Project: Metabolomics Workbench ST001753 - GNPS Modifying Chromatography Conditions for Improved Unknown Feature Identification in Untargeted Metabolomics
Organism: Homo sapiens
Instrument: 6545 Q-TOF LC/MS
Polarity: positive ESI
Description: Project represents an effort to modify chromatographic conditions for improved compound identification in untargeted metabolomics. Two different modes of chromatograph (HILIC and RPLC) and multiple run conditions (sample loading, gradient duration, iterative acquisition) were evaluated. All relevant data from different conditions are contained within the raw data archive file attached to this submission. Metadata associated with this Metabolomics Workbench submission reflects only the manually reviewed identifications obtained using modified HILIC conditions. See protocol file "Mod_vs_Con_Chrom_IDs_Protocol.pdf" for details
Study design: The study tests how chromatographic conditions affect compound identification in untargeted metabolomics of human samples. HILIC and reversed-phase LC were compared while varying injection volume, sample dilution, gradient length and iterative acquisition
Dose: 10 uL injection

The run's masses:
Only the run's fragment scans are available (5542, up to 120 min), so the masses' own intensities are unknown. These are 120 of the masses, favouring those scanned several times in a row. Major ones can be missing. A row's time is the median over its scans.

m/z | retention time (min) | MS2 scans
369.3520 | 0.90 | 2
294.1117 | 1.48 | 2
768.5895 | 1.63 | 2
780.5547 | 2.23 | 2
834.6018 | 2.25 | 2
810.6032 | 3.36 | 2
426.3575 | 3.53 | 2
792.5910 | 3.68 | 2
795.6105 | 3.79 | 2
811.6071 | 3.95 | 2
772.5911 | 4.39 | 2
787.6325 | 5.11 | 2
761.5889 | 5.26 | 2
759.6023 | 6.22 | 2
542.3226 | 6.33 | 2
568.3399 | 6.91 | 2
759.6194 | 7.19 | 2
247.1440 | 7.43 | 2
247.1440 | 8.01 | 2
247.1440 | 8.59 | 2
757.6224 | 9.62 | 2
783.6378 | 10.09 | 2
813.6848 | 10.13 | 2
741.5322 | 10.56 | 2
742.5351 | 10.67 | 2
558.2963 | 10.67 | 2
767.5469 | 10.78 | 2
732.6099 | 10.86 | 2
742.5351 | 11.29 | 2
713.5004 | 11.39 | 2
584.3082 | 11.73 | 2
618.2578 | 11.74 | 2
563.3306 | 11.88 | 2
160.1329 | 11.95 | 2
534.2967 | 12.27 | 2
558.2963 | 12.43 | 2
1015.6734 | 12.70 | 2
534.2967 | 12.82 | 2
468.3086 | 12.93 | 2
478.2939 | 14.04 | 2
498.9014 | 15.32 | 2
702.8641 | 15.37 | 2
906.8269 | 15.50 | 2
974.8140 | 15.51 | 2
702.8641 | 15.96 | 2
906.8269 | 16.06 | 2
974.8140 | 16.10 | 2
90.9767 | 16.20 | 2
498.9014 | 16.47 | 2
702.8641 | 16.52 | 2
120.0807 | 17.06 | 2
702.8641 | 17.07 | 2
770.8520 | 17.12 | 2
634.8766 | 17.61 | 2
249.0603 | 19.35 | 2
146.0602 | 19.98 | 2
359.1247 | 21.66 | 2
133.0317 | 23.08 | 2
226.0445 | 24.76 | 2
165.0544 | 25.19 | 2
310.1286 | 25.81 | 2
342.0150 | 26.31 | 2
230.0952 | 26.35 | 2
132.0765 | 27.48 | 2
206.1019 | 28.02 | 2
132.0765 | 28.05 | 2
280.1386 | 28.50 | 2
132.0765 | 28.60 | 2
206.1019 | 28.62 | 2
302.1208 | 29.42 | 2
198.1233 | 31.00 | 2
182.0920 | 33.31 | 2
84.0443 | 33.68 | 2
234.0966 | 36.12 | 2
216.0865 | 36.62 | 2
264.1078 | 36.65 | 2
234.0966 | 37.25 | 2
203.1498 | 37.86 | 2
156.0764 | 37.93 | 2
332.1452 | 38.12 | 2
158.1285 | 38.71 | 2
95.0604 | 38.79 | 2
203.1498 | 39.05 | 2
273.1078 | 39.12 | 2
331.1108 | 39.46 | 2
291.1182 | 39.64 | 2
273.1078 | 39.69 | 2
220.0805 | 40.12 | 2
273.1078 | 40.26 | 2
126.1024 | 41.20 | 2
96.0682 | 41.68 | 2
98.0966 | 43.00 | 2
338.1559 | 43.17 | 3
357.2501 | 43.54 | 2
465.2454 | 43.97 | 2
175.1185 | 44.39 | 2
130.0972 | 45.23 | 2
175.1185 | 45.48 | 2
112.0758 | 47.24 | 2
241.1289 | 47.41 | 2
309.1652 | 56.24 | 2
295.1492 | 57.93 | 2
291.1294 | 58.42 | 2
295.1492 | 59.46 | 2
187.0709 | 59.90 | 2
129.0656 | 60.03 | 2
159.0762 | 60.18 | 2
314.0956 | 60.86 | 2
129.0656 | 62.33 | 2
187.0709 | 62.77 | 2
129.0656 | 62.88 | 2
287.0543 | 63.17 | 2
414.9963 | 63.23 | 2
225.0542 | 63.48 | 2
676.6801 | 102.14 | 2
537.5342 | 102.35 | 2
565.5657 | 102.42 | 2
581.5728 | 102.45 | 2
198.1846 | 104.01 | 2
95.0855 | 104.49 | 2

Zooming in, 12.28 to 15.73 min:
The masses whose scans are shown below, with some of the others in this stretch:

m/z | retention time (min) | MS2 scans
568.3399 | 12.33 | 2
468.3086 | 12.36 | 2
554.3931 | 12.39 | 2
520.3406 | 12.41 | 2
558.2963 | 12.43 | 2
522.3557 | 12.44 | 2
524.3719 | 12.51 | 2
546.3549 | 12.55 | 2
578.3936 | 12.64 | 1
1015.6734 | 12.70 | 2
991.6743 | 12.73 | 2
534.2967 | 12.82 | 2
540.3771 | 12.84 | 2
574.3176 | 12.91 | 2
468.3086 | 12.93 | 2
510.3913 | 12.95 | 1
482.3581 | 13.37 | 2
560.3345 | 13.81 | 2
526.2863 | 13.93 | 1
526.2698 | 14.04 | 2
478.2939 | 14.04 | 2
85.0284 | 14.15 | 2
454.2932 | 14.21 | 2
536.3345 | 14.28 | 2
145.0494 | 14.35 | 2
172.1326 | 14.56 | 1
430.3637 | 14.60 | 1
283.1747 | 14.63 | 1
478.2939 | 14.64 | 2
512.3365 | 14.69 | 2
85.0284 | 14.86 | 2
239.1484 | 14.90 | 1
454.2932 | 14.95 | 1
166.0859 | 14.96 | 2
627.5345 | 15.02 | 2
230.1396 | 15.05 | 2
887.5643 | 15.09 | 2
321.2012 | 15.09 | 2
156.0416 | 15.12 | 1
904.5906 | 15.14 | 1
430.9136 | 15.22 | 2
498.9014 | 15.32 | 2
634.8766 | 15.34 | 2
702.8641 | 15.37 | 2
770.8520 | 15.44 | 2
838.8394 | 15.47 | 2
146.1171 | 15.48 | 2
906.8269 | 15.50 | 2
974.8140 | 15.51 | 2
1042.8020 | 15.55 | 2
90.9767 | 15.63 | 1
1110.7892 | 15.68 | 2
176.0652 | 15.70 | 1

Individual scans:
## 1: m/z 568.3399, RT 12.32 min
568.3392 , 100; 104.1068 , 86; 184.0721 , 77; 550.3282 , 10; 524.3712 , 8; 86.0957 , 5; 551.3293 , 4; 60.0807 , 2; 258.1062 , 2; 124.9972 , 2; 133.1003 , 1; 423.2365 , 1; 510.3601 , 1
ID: lysophosphatidylcholine; LPC 22:6; C30H50NO7P; [M+H]+.
Peaks: 568.3392: C30H51NO7P+ precursor; 550.3282: C30H49NO6P+ (H2O lost); 184.0721: C5H15NO4P+; 104.1068: C5H14NO+; 86.0957: C5H12N+

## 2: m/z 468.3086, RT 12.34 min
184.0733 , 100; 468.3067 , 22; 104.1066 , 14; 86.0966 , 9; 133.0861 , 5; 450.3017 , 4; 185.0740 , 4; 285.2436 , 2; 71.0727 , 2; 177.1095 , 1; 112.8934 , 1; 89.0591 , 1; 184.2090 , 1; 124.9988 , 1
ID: Fragments are those of a lysophosphatidylcholine. Mass fits LPC 14:0, C22H46NO7P, as [M+H]+.
Peaks: 468.3067: C22H47NO7P+ precursor; 184.0733: C5H15NO4P+; 133.0861: C6H13O3+; 104.1066: C5H14NO+; 86.0966: C5H12N+

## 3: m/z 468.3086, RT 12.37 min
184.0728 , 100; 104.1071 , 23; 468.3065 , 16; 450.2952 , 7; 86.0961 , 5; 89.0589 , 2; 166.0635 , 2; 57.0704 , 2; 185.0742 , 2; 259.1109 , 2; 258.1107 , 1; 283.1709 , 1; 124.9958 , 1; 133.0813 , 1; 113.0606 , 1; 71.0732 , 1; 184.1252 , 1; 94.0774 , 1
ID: lysophosphatidylcholine; LPC 14:0; C22H46NO7P; [M+H]+.
Peaks: 468.3065: C22H47NO7P+ precursor; 450.2952: C22H45NO6P+ (H2O lost); 184.0728: C5H15NO4P+; 104.1071: C5H14NO+; 86.0961: C5H12N+

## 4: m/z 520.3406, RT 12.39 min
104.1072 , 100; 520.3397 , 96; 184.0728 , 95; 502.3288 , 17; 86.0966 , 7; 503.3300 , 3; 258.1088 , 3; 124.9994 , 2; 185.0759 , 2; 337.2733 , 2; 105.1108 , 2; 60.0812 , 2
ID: Fragments are those of a lysophosphatidylcholine. Mass fits LPC 18:2, C26H50NO7P, as [M+H]+.
Peaks: 520.3397: C26H51NO7P+ precursor; 502.3288: C26H49NO6P+ (H2O lost); 184.0728: C5H15NO4P+; 104.1072: C5H14NO+; 86.0966: C5H12N+

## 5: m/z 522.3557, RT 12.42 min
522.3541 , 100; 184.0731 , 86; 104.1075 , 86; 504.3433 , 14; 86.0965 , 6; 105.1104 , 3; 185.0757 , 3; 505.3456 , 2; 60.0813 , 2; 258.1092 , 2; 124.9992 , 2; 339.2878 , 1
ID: Level 3: LPC 18:1 | C26H52NO7P | [M+H]+. Double-bond position and branching are not determined.
Peaks: 522.3541: C26H53NO7P+ precursor; 504.3433: C26H51NO6P+ (H2O lost); 184.0731: C5H15NO4P+; 104.1075: C5H14NO+; 86.0965: C5H12N+

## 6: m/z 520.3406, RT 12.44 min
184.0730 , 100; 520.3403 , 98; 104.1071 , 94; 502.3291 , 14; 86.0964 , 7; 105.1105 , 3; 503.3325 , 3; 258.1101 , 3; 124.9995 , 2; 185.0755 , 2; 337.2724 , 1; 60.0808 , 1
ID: [M+H]+ of LPC 18:2, C26H50NO7P (rule-based lipid annotation).
Peaks: 520.3403: C26H51NO7P+ precursor; 502.3291: C26H49NO6P+ (H2O lost); 184.0730: C5H15NO4P+; 104.1071: C5H14NO+; 86.0964: C5H12N+

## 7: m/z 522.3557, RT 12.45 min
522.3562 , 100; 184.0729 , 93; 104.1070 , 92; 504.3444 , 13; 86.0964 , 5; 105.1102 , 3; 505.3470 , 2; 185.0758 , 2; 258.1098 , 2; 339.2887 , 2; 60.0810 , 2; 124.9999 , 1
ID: Lipid: LPC 18:1 (C26H52NO7P, [M+H]+). Double-bond position and branching are not determined.
Peaks: 522.3562: C26H53NO7P+ precursor; 504.3444: C26H51NO6P+ (H2O lost); 184.0729: C5H15NO4P+; 104.1070: C5H14NO+; 86.0964: C5H12N+

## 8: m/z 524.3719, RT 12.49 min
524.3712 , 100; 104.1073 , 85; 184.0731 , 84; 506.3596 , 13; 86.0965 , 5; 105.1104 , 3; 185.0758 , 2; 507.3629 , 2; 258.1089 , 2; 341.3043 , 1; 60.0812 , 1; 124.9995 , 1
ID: lysophosphatidylcholine; LPC 18:0; C26H54NO7P; [M+H]+. The spectrum gives chain length, not branching or attachment site.
Peaks: 524.3712: C26H55NO7P+ precursor; 506.3596: C26H53NO6P+ (H2O lost); 184.0731: C5H15NO4P+; 104.1073: C5H14NO+; 86.0965: C5H12N+

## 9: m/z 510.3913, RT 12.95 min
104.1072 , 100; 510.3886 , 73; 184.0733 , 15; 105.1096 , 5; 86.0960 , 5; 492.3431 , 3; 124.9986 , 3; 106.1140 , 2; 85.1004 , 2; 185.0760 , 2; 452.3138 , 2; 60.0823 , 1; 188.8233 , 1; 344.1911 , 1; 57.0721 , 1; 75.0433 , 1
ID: [M+H]+ of LPC O-18:0, C26H56NO6P; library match, given at the level the spectrum supports. (ether lysophosphatidylcholine).
Peaks: 510.3886: C26H57NO6P+ precursor; 184.0733: C5H15NO4P+; 124.9986: C2H6O4P+; 104.1072: C5H14NO+; 86.0960: C5H12N+; 85.1004: C6H13+; 75.0433: C3H7O2+

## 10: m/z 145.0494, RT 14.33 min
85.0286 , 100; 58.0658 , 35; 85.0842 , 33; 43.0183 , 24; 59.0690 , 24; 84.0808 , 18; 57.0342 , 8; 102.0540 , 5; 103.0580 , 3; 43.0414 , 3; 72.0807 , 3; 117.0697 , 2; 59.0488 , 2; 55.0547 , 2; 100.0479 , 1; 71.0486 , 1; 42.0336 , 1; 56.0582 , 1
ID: Losses from the precursor: C2H4O2 to 85.0286. By mass alone: 85.0286 C4H5O2+, 57.0342 C3H5O+, 43.0183 C2H3O+.

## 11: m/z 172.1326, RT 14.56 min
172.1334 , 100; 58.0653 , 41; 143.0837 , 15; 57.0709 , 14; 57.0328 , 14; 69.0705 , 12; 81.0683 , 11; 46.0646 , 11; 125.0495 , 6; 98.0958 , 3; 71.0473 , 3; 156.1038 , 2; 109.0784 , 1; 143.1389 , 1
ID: Composition C9H18NO2+; not identified further. Confidence 0.99.
Possible structures for C9H18NO2 [M]+ (probability): 3-(1,1-dimethylpyrrolidin-1-ium-2-yl)propanoic acid, C[N+]1(C)CCCC1CCC(=O)O 10%; C[N+]1(C)CCCCC1CC(=O)O (in silico) 6%; 2-(1,1-dimethylpiperidin-1-ium-4-yl)acetic acid, C[N+]1(C)CCC(CC(=O)O)CC1 3%; other 81%
Peaks: 172.1334: C9H18NO2+ precursor; 98.0958: C6H12N+ (C3H6O2 lost); 69.0705: C5H9+ (C4H9NO2 lost); 58.0653: C3H8N+ (C6H10O2 lost); 57.0709: C4H9+ (C5H9NO2 lost); 57.0328: C3H5O+ (C6H13NO lost); 46.0646: C2H8N+ (C7H10O2 lost)

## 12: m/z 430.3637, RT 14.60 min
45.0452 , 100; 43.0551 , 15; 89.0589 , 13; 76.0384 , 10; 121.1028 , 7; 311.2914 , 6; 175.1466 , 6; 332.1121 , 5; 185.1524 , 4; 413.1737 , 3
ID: Ranked ion formulas (unconfirmed): C23H48N3O4+ 0.61. Top candidate: [M+H]+ of C23H47N3O4. If C23H48N3O4+: assigned ions: 185.1524 C11H21O2+, 175.1466 C13H19+, 76.0384 C2H6NO2+, 43.0551 C3H7+.

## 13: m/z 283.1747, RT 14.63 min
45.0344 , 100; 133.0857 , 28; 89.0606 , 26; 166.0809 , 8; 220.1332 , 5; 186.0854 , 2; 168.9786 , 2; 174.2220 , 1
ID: Tentatively Hexaethylene glycol, OCCOCCOCCOCCOCCOCCO (C12H26O7, [M+H]+). Confidence 0.68. Likely class: Organooxygen compounds.
Possible structures for C12H26O7 [M+H]+ (probability): Hexaethylene glycol, OCCOCCOCCOCCOCCOCCO 68%; other 32%
Peaks: 133.0857: C6H13O3+ (C6H14O4 lost); 89.0606: C4H9O2+ (C8H18O5 lost); 45.0344: C2H5O+

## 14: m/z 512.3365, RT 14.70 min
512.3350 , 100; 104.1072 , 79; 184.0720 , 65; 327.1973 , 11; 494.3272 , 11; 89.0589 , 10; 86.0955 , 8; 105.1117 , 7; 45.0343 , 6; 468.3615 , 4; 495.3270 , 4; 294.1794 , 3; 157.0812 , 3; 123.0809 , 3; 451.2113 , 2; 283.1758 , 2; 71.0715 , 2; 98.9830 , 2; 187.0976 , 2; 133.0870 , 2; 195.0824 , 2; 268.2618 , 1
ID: Tentatively the lipid LPC 16:0;O (C24H50NO8P, [M+H]+). Confidence 0.94.
Peaks: 512.3350: C24H51NO8P+ precursor; 494.3272: C24H49NO7P+ (H2O lost); 184.0720: C5H15NO4P+; 104.1072: C5H14NO+; 89.0589: C4H9O2+; 86.0955: C5H12N+; 45.0343: C2H5O+

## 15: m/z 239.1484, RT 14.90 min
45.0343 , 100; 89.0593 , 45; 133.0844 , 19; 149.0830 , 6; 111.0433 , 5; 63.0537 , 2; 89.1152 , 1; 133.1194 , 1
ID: Likely pentaethylene glycol, OCCOCCOCCOCCOCCO or a close isomer (C10H22O6, [M+H]+). Confidence 0.80. Likely class: Organooxygen compounds.
Possible structures for C10H22O6 [M+H]+ (probability): pentaethylene glycol, OCCOCCOCCOCCOCCO 33%; other 67%
Peaks: 111.0433: C6H7O2+; 89.0593: C4H9O2+ (C6H14O4 lost); 45.0343: C2H5O+ (C8H18O5 lost)

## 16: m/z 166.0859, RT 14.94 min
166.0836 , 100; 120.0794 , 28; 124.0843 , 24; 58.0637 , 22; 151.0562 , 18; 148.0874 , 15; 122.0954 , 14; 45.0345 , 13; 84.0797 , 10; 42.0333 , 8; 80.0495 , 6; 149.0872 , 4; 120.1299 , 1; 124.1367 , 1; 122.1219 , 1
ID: Losses from the precursor: CO2 to 122.0954, CH2O2 to 120.0794. By mass alone: 84.0797 C5H10N+, 80.0495 C5H6N+, 45.0345 C2H5O+, 42.0333 C2H4N+.

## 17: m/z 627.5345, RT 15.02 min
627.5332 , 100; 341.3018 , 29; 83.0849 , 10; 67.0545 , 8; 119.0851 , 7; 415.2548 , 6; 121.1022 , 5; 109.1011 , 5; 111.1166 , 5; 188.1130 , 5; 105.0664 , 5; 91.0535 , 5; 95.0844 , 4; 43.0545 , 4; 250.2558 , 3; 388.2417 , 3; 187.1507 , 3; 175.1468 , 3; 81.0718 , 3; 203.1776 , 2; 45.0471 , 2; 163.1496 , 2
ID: Tentative composition C41H71O4+. This scan alone may not settle the call. Confidence 0.68.
Peaks: 627.5332: C41H71O4+ precursor; 203.1776: C15H23+; 175.1468: C13H19+; 121.1022: C9H13+; 119.0851: C9H11+; 111.1166: C8H15+; 109.1011: C8H13+; 95.0844: C7H11+; 91.0535: C7H7+; 83.0849: C6H11+; 67.0545: C5H7+; 43.0545: C3H7+

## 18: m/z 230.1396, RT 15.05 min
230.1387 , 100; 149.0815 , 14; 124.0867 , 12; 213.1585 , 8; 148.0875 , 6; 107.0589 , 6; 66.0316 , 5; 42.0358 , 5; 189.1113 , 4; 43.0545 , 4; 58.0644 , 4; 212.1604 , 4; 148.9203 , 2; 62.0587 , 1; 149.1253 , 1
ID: Tentative composition C12H16N5+. Confidence 0.89. Likely class: Diazines. This scan alone may not settle the call.
Peaks: 230.1387: C12H16N5+ precursor; 149.0815: C7H9N4+ (C5H7N lost); 148.0875: C8H10N3+ (C4H6N2 lost); 124.0867: C6H10N3+ (C6H6N2 lost); 58.0644: C3H8N+ (C9H8N4 lost); 43.0545: C3H7+ (C9H9N5 lost)

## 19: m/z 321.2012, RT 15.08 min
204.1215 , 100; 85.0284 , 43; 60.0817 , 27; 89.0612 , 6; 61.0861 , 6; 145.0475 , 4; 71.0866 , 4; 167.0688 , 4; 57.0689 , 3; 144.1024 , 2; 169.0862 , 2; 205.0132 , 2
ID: Tentative composition C14H29N2O6+. Confidence 0.67.
Peaks: 204.1215: C9H18NO4+ (C5H11NO2 lost); 167.0688: C9H11O3+; 85.0284: C4H5O2+; 71.0866: C5H11+; 60.0817: C3H10N+

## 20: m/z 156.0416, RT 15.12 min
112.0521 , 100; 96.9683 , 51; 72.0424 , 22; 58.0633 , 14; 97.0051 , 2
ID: Likely formula C3H10NO4P ([M+H]+, ion C3H11NO4P+). Confidence 0.89.
Possible structures for C3H10NO4P [M+H]+ (probability): N-Methylethanolamine phosphate, CNCCOP(=O)(O)O 8%; (propan-2-ylamino) dihydrogen phosphate, CC(C)NOP(=O)(O)O 5%; (dimethylamino)methyl dihydrogen phosphate, CN(C)COP(=O)(O)O 4%; ethylaminomethyl dihydrogen phosphate, CCNCOP(=O)(O)O 3%; other 80%
Peaks: 96.9683: H2O4P+ (C3H9N lost)

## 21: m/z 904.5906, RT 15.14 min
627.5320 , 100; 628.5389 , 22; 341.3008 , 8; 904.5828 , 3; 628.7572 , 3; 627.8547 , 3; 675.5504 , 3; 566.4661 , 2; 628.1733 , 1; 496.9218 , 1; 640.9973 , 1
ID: Composition C47H87NO13P+; not identified further. Confidence 0.99. Likely class: Glycerophospholipids.
Peaks: 904.5828: C47H87NO13P+ precursor; 628.5389: C37H75NO4P+; 627.5320: C41H71O4+

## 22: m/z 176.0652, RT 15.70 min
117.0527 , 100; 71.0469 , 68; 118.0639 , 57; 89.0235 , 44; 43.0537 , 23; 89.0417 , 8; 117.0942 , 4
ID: By mass alone: 89.0235 C3H5O3+.

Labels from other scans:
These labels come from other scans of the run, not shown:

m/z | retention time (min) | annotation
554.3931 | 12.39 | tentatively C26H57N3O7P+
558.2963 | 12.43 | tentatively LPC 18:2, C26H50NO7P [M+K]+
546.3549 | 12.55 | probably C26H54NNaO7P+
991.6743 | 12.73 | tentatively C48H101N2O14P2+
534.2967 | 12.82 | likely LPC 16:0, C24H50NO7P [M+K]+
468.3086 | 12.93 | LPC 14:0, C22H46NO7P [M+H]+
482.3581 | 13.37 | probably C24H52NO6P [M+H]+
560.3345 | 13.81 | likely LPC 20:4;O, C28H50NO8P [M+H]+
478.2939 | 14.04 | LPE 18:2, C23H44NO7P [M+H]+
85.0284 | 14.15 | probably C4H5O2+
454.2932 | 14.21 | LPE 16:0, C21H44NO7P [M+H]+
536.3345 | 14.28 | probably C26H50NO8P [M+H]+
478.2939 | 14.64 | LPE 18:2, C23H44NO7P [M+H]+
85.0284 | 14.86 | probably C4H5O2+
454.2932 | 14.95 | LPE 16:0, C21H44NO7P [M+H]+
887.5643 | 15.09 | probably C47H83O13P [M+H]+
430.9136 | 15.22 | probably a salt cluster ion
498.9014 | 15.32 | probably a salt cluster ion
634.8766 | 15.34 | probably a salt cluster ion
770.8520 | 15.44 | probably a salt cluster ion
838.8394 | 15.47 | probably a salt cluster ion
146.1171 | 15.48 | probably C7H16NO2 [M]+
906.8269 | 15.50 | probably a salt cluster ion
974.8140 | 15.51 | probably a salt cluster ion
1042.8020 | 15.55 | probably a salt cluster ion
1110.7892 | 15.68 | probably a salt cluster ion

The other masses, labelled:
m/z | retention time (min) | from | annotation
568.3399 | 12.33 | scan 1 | LPC 22:6, C30H50NO7P [M+H]+
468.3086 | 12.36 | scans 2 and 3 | LPC 14:0, C22H46NO7P [M+H]+
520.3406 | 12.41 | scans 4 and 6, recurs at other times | LPC 18:2, C26H50NO7P [M+H]+ (perhaps background, or a peak's tail)
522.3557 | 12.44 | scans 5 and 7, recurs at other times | LPC 18:1, C26H52NO7P [M+H]+ (perhaps background, or a peak's tail)
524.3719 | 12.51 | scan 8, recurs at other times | LPC 18:0, C26H54NO7P [M+H]+ (perhaps background, or a peak's tail)
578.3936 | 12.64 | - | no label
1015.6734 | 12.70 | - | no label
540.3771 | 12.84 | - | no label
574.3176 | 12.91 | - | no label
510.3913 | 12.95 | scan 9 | putatively LPC O-18:0, C26H56NO6P [M+H]+
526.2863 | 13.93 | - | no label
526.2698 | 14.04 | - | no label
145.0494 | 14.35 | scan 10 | no label
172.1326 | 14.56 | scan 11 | C9H18NO2+
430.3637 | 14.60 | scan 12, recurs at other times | no label (perhaps background, or a peak's tail)
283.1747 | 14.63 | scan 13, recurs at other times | tentatively Hexaethylene glycol, C12H26O7 [M+H]+, usually a lab contaminant (perhaps background, or a peak's tail)
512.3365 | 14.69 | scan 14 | tentatively LPC 16:0;O, C24H50NO8P [M+H]+
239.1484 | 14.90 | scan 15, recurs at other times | likely pentaethylene glycol or an isomer, C10H22O6 [M+H]+, usually a lab contaminant (perhaps background, or a peak's tail)
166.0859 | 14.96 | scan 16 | no label
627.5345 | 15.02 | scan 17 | tentatively C41H71O4+
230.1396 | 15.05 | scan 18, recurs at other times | tentatively C12H16N5+ (perhaps background, or a peak's tail)
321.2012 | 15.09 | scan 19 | tentatively C14H29N2O6+
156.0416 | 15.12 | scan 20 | probably C3H10NO4P [M+H]+
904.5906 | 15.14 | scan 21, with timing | probably [M+NH4]+ of the molecule that gives 887.5643 (C47H83O13P)
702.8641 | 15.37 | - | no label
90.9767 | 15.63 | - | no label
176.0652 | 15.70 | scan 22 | no label

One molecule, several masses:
- At 15.09 min, 2 masses probably come from one molecule, C47H83O13P: 887.5643 [M+H]+ and 904.5906 [M+NH4]+.